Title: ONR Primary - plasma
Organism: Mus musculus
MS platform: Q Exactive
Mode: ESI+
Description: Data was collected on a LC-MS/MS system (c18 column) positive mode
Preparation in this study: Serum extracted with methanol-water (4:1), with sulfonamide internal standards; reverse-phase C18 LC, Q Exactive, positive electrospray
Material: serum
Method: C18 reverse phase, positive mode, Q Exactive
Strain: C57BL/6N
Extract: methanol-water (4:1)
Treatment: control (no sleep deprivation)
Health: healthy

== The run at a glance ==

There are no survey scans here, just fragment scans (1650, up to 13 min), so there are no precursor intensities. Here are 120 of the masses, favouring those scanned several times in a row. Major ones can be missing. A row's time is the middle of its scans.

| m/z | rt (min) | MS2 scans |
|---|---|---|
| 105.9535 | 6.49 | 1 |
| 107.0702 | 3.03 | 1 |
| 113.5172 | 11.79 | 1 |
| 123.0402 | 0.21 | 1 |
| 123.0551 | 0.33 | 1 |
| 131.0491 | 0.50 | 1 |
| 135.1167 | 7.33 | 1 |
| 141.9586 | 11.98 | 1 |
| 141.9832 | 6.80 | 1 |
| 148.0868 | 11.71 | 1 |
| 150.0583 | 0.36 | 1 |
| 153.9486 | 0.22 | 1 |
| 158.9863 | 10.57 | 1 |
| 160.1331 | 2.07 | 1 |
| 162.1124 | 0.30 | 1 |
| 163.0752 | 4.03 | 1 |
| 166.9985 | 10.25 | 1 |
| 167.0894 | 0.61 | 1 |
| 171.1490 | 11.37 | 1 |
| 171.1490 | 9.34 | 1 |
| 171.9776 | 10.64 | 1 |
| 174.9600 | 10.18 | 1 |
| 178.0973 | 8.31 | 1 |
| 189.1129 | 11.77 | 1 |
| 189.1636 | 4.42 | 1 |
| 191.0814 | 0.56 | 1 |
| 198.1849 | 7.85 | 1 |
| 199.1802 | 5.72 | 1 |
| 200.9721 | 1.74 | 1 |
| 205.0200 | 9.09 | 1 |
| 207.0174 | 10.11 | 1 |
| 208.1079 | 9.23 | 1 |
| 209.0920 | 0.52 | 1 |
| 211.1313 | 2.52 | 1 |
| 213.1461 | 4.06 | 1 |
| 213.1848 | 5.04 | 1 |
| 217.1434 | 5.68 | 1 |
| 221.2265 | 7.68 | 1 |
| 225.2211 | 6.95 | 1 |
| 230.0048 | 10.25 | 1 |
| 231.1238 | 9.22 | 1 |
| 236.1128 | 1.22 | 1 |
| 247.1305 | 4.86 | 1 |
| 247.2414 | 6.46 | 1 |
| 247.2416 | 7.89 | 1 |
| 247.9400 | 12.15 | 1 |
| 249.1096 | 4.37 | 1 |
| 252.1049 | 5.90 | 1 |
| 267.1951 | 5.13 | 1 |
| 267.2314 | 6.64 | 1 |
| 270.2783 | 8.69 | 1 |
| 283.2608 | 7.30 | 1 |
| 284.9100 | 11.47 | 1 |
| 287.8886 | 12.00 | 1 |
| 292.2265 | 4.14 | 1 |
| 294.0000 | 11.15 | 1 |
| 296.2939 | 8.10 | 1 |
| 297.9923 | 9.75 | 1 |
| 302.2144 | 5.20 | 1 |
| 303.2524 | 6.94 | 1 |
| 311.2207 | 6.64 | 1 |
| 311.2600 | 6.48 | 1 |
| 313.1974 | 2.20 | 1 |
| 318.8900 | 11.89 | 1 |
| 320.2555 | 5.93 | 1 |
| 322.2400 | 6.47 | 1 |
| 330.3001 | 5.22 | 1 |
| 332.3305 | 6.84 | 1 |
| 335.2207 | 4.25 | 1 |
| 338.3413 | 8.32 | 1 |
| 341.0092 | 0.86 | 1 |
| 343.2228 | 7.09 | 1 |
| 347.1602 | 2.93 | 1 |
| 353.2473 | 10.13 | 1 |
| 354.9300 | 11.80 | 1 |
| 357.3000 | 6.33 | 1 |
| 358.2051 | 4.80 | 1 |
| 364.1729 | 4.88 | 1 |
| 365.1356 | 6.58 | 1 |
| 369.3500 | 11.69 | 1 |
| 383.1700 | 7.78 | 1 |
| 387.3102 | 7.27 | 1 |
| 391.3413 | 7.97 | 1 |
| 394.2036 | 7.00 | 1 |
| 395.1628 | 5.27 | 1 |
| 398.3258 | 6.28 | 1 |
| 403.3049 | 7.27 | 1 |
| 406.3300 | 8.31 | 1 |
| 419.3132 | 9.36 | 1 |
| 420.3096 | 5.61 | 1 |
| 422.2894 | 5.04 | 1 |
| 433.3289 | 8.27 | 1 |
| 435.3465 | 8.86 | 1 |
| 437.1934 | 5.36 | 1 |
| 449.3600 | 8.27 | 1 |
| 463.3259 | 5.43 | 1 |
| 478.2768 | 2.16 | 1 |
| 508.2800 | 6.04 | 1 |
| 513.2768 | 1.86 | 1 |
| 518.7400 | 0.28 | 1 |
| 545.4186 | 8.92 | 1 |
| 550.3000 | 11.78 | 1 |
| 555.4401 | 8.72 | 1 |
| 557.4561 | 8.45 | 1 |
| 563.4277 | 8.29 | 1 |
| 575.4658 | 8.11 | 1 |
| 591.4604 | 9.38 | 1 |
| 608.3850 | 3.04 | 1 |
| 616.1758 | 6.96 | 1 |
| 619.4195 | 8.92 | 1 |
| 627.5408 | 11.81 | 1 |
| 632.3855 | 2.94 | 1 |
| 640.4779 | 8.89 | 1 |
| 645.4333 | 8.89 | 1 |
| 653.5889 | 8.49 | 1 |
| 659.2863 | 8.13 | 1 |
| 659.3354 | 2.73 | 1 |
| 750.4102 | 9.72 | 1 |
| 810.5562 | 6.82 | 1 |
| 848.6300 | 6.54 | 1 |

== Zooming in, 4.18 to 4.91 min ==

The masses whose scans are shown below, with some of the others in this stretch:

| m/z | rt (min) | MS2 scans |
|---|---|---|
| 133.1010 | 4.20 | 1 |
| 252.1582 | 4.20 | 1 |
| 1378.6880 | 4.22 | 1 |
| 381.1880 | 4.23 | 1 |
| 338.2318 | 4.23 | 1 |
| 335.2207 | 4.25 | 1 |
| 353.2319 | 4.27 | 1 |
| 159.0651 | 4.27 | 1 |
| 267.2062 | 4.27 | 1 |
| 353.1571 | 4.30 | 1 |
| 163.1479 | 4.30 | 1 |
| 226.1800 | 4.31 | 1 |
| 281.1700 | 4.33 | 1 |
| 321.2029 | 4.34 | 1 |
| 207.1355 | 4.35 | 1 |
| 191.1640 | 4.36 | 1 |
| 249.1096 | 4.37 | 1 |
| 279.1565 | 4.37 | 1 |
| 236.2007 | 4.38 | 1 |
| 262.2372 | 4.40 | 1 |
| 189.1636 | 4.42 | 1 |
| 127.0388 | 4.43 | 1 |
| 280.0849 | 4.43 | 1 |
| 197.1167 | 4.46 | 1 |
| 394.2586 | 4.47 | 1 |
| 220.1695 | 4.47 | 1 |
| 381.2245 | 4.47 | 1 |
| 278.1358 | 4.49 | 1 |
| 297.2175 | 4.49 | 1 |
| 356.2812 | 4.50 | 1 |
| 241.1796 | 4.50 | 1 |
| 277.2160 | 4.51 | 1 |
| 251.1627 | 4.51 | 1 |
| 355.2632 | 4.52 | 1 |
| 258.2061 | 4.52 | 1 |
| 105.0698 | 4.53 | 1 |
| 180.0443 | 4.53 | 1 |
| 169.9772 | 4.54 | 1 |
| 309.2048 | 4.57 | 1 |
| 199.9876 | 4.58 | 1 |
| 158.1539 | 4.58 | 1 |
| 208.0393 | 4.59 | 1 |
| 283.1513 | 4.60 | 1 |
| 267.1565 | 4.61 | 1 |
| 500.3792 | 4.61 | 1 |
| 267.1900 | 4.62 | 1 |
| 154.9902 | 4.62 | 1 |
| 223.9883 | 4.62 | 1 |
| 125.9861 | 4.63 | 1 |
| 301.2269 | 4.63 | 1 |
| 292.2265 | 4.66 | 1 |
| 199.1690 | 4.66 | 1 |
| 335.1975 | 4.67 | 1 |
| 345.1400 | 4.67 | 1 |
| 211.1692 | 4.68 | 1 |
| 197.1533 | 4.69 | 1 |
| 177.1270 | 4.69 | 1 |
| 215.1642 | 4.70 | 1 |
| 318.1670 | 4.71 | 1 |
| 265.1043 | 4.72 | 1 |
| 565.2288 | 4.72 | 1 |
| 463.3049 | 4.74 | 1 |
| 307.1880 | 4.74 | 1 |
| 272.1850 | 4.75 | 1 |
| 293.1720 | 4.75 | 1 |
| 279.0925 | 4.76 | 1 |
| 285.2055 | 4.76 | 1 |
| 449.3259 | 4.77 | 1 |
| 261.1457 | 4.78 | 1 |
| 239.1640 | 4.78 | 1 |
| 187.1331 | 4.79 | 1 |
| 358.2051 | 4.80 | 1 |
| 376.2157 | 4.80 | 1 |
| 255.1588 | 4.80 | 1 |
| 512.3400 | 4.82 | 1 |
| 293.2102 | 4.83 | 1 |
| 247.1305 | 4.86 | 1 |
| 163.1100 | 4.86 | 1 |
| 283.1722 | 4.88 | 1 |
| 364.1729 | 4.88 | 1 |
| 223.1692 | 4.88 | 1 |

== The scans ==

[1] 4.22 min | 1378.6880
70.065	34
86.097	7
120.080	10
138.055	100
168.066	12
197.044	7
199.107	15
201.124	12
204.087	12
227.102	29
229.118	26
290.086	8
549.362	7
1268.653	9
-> Fragments with one fitting formula: 168.066 C8H10NO3+, 138.055 C7H8NO2+, 120.080 C8H10N+, 86.097 C5H12N+, 70.065 C4H8N+. Commonly read as 70.065 (proline immonium), though other structures fit.

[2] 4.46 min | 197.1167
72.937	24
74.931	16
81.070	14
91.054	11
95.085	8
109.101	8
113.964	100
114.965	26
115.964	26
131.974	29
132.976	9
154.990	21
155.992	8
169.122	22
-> Tentative composition C11H17O3+. The call may need more than this one scan. Some main peaks are unassigned, so the spectrum may be mixed.

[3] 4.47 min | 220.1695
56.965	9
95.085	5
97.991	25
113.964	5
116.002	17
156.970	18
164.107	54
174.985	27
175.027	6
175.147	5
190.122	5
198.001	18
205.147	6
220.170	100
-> Tentative composition C14H22NO+.

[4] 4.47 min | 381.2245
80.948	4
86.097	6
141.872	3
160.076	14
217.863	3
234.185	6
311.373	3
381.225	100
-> Fragments with one fitting formula: 86.097 C5H12N+. Commonly read as 86.097 (leucine or isoleucine immonium), though other structures fit.

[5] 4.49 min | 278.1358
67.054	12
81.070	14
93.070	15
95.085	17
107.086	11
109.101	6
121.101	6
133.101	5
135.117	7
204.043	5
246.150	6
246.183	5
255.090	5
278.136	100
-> Fragments with one fitting formula: 135.117 C10H15+, 133.101 C10H13+, 121.101 C9H13+, 109.101 C8H13+, 107.086 C8H11+, 95.085 C7H11+, 93.070 C7H9+, 81.070 C6H9+, 67.054 C5H7+.

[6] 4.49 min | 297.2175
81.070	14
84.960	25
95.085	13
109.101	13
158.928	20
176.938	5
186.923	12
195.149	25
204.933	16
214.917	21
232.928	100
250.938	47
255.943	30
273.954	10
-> Fragments with one fitting formula: 109.101 C8H13+, 95.085 C7H11+, 81.070 C6H9+.

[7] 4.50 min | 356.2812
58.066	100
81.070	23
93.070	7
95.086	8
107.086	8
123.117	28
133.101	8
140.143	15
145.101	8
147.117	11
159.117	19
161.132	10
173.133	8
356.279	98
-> Fragments with one fitting formula: 147.117 C11H15+, 145.101 C11H13+, 140.143 C9H18N+, 133.101 C10H13+, 123.117 C9H15+, 107.086 C8H11+, 95.086 C7H11+, 93.070 C7H9+, 81.070 C6H9+, 58.066 C3H8N+.

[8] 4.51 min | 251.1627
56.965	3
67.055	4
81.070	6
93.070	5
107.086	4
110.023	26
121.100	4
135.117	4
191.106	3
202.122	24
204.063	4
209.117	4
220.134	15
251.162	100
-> Precursor loses C3H6 to 209.117. Fragments with one fitting formula: 135.117 C10H15+, 107.086 C8H11+, 93.070 C7H9+, 81.070 C6H9+, 67.055 C5H7+.

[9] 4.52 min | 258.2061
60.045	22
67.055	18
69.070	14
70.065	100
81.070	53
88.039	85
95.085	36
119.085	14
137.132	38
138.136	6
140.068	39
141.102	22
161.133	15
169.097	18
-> Likely formula C14H27NO3 ([M+H]+, ion C14H28NO3+). Estimated probability 0.75.
Assigned peaks:
161.133 C12H17+
137.132 C10H17+ loss of C4H11NO3
119.085 C9H11+
95.085 C7H11+ loss of C7H17NO3
88.039 C3H6NO2+ loss of C11H22O
81.070 C6H9+ loss of C8H19NO3
70.065 C4H8N+ loss of C10H20O3
69.070 C5H9+ loss of C9H19NO3
67.055 C5H7+ loss of C9H21NO3
60.045 C2H6NO+ loss of C12H22O2
Candidates for C14H27NO3 [M+H]+, with the chance of each:
CCCCCCCCC=CCNC(CO)C(=O)O, p=0.07
CCCCCC=CCCCNC(C(=O)O)C(C)O, p=0.03
none of these, p=0.90

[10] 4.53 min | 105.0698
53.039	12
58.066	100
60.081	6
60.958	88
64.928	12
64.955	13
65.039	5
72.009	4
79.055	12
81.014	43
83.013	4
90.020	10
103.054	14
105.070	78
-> Tentative composition C8H9+. Some main peaks are unassigned, so the spectrum may be mixed.

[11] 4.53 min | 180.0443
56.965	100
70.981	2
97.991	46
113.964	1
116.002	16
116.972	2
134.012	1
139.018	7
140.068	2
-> Reads as calcium adduct ion (CaC6H10N3O+). Estimated probability 0.94.

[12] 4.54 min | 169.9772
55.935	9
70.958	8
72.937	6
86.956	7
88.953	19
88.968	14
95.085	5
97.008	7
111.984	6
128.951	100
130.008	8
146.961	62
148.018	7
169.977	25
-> Likely inorganic or metal-containing ion. Estimated probability 0.80.

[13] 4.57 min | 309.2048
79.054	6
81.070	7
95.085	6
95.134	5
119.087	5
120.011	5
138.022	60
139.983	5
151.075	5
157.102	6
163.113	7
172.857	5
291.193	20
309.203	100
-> Fragments with one fitting formula: 151.075 C9H11O2+, 95.085 C7H11+, 81.070 C6H9+, 79.054 C6H7+.

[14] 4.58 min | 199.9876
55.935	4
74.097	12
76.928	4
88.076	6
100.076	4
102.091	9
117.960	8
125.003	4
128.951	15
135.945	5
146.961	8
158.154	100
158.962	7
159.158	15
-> Likely inorganic or metal-containing ion. Estimated probability 0.80.

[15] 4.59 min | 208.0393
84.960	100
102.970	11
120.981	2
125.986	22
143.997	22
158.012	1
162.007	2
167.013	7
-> Reads as calcium adduct ion (CaC7H10N3O2+). Estimated probability 0.80.

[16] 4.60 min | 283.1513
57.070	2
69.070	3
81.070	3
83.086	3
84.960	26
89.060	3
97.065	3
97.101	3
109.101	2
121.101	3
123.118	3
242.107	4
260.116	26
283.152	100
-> Tentative composition C13H24NaO5+. This ion alone may not settle the call.

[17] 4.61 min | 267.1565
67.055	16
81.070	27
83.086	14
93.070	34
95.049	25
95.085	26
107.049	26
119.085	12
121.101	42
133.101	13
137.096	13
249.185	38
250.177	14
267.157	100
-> Likely formula C13H24O4 ([M+Na]+, ion C13H24NaO4+). Estimated probability 0.77.
Assigned peaks:
267.157 precursor
137.096 C9H13O+
133.101 C10H13+
121.101 C9H13+
119.085 C9H11+
107.049 C7H7O+
95.085 C7H11+ loss of C6H13NaO4
95.049 C6H7O+
93.070 C7H9+
83.086 C6H11+ loss of C7H13NaO4
81.070 C6H9+ loss of C7H15NaO4
67.055 C5H7+
Candidates for C13H24O4 [M+Na]+, with the chance of each:
Brassylic acid, O=C(O)CCCCCCCCCCCC(=O)O, p=0.13
12-methoxy-12-oxododecanoic acid, COC(=O)CCCCCCCCCCC(=O)O, p=0.05
none of these, p=0.82

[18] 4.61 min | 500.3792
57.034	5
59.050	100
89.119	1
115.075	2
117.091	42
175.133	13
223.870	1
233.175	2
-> Likely PPG (8), CC(O)COC(C)COC(C)COC(C)COC(C)COC(C)COC(C)COC(C)CO (C24H50O9, [M+NH4]+). Estimated probability 0.72.
Assigned peaks:
175.133 C9H19O3+
117.091 C6H13O2+
59.050 C3H7O+
57.034 C3H5O+
Candidates for C24H50O9 [M+NH4]+, with the chance of each:
PPG (8), CC(O)COC(C)COC(C)COC(C)COC(C)COC(C)COC(C)COC(C)CO, p=0.72
CC(O)COC(C)COC(C)COC(C)COCC(C)OCC(C)OCC(C)OCC(C)O, p=0.06
none of these, p=0.22

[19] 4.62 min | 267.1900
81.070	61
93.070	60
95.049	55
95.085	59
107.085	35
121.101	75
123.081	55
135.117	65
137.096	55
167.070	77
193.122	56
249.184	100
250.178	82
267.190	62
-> Fragments with one fitting formula: 135.117 C10H15+, 121.101 C9H13+, 107.085 C8H11+, 95.085 C7H11+, 93.070 C7H9+, 81.070 C6H9+.

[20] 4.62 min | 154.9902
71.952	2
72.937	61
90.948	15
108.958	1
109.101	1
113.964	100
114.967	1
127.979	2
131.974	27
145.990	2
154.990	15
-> Likely inorganic or metal-containing ion. Estimated probability 0.80.

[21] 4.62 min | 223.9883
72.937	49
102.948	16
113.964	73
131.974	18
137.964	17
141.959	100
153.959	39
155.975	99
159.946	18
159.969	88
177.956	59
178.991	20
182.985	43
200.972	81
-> Likely inorganic or metal-containing ion. Estimated probability 0.80.

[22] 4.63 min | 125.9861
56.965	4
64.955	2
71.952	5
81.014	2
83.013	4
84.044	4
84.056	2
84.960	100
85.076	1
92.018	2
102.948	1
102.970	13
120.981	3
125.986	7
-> Reads as calcium adduct ion (CaC3H4NO2+). Estimated probability 0.65.

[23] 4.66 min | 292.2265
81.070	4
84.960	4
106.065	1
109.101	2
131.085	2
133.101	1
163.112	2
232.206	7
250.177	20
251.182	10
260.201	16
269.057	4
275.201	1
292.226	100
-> The ion is C18H30NO2+. This scan alone may not settle the call.

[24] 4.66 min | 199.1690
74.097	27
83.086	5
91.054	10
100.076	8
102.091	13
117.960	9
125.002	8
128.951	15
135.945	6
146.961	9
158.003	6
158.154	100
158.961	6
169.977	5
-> Likely formula C12H22O2 ([M+H]+, ion C12H23O2+). Some main peaks are unassigned, so the spectrum may be mixed.

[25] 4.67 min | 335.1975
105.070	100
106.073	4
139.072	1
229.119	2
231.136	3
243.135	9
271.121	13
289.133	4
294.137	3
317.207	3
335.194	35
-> Likely formula C19H22N6 ([M+H]+, ion C19H23N6+). This scan alone may not settle the call. Estimated probability 0.91.
Assigned peaks:
243.135 C12H15N6+ loss of C7H8
105.070 C8H9+
Candidates for C19H22N6 [M+H]+, with the chance of each:
2-N,4-N-bis(2-phenylethyl)-1,3,5-triazine-2,4,6-triamine, Nc1nc(NCCc2ccccc2)nc(NCCc2ccccc2)n1, p=0.05
Cc1ccccc1CNc1nc(N)nc(NCc2ccccc2C)n1 (in silico), p=0.04
Cc1ccc(CNc2nc(N)nc(NCc3ccc(C)cc3)n2)cc1 (in silico), p=0.03
none of these, p=0.88

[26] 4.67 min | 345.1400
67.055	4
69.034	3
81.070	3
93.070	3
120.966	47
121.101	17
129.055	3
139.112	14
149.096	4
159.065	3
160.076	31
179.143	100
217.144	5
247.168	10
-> Fragments with one fitting formula: 139.112 C9H15O+, 121.101 C9H13+.

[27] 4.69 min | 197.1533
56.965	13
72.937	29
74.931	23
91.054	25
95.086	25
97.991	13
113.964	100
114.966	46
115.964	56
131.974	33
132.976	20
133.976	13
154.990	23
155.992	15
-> Tentative composition C12H21O2+. Some main peaks are unassigned, so the spectrum may be mixed.

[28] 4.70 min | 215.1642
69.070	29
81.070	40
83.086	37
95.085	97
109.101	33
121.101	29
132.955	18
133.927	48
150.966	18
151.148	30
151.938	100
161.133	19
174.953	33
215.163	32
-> Likely formula C12H22O3 ([M+H]+, ion C12H23O3+). Estimated probability 0.74.
Assigned peaks:
215.163 precursor
161.133 C12H17+ loss of 3 H2O
151.148 C11H19+ loss of CH2O2 + H2O
121.101 C9H13+
109.101 C8H13+ loss of C4H10O3
95.085 C7H11+ loss of C5H12O3
83.086 C6H11+ loss of C6H12O3
81.070 C6H9+ loss of C6H14O3
69.070 C5H9+ loss of C7H14O3

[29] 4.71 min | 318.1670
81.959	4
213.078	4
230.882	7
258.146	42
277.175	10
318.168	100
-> The ion is C16H25NNaO4+. Estimated probability 0.96.
Assigned peaks:
318.168 precursor
258.146 C14H21NNaO2+ loss of C2H4O2

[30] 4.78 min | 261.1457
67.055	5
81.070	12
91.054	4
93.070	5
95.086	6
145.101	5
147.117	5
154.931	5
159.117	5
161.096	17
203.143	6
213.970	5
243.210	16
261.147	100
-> The ion is C14H22NaO3+. This ion alone may not settle the call. Estimated probability 0.98.
Assigned peaks:
261.147 precursor
203.143 C14H19O+
161.096 C11H13O+
159.117 C12H15+
147.117 C11H15+ loss of C3H7NaO3
145.101 C11H13+
95.086 C7H11+ loss of C7H11NaO3
93.070 C7H9+ loss of C7H13NaO3
91.054 C7H7+ loss of C7H15NaO3
81.070 C6H9+ loss of C8H13NaO3
67.055 C5H7+ loss of C9H15NaO3

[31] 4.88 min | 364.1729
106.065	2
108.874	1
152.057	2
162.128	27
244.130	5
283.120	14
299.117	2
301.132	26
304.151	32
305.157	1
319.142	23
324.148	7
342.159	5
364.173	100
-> Tentative composition C17H27NNaO6+.

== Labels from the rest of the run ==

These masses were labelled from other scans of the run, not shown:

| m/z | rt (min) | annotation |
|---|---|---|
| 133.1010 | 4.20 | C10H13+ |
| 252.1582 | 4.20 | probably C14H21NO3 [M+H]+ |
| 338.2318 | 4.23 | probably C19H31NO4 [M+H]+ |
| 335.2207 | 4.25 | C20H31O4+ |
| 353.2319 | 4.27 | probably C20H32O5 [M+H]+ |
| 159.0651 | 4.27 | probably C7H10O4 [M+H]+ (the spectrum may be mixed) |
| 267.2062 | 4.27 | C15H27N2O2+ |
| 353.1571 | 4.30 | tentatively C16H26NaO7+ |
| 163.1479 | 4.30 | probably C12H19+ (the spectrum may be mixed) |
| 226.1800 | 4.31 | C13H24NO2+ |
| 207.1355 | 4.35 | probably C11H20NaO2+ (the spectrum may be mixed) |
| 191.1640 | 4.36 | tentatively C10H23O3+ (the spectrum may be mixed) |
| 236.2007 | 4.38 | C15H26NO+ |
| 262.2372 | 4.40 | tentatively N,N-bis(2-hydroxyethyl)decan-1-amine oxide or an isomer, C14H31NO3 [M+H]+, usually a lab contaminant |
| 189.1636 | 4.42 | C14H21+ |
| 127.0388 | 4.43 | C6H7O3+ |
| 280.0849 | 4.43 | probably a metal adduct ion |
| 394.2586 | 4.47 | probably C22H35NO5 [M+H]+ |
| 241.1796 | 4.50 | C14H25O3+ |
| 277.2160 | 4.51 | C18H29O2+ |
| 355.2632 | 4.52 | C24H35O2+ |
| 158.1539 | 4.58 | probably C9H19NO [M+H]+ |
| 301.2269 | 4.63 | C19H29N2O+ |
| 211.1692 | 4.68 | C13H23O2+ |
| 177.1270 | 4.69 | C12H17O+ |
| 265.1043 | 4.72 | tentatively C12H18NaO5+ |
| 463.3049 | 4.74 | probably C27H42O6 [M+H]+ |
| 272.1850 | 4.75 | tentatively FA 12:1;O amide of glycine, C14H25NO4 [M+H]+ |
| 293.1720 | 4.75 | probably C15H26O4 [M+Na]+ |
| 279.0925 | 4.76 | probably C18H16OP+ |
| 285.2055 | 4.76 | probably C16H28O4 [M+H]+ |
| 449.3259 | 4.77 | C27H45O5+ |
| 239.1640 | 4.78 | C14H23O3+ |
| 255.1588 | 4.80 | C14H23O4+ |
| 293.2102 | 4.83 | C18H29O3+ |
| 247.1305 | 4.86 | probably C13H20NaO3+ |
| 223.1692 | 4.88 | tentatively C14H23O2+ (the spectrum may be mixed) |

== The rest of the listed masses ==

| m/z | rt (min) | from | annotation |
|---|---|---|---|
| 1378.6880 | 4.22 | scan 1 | unassigned |
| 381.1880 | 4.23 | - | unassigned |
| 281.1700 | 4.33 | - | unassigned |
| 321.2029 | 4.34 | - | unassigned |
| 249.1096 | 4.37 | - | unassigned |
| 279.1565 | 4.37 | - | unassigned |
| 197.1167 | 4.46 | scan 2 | tentatively C11H17O3+ (the spectrum may be mixed) |
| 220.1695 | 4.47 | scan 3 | tentatively C14H22NO+ |
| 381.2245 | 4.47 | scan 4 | unassigned |
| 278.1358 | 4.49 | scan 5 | unassigned |
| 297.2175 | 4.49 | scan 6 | unassigned |
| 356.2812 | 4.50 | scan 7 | unassigned |
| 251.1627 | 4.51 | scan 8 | unassigned |
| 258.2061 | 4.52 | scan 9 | probably C14H27NO3 [M+H]+ |
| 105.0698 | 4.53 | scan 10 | tentatively C8H9+ (the spectrum may be mixed) |
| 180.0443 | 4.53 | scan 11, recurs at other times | probably a calcium adduct ion (perhaps background, or a peak's tail) |
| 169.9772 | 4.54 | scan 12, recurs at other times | probably an inorganic or metal-containing ion (perhaps background, or a peak's tail) |
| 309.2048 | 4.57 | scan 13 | unassigned |
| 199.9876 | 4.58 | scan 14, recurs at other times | probably an inorganic or metal-containing ion (perhaps background, or a peak's tail) |
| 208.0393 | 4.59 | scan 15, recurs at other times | probably a calcium adduct ion (perhaps background, or a peak's tail) |
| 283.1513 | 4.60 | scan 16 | tentatively C13H24NaO5+ |
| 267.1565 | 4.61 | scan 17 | probably C13H24O4 [M+Na]+ |
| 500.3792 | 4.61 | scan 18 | likely PPG (8), C24H50O9 [M+NH4]+, usually a lab contaminant |
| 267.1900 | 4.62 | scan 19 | unassigned |
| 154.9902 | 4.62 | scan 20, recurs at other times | probably an inorganic or metal-containing ion (perhaps background, or a peak's tail) |
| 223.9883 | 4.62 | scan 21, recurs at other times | probably an inorganic or metal-containing ion (perhaps background, or a peak's tail) |
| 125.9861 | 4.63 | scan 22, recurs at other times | probably a calcium adduct ion (perhaps background, or a peak's tail) |
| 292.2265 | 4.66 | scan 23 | probably C18H30NO2+ |
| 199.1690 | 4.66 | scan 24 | probably C12H22O2 [M+H]+ (the spectrum may be mixed) |
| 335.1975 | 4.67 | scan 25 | probably C19H22N6 [M+H]+ |
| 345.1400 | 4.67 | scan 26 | unassigned |
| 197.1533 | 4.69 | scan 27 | tentatively C12H21O2+ (the spectrum may be mixed) |
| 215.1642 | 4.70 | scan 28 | probably C12H22O3 [M+H]+ |
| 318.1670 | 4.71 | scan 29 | C16H25NNaO4+ |
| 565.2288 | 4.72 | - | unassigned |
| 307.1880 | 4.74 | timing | probably [M+Na]+ of the molecule that gives 285.2055 (C16H28O4) |
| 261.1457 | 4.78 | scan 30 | probably C14H22NaO3+ |
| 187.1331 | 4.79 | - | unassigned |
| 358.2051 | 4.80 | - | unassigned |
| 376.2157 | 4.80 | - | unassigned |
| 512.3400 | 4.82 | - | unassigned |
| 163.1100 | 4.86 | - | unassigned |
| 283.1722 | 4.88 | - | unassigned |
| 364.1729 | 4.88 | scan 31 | tentatively C17H27NNaO6+ |

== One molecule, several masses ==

- At 4.76 min, 2 masses probably come from one molecule, C16H28O4: 285.2055 [M+H]+ and 307.1880 [M+Na]+.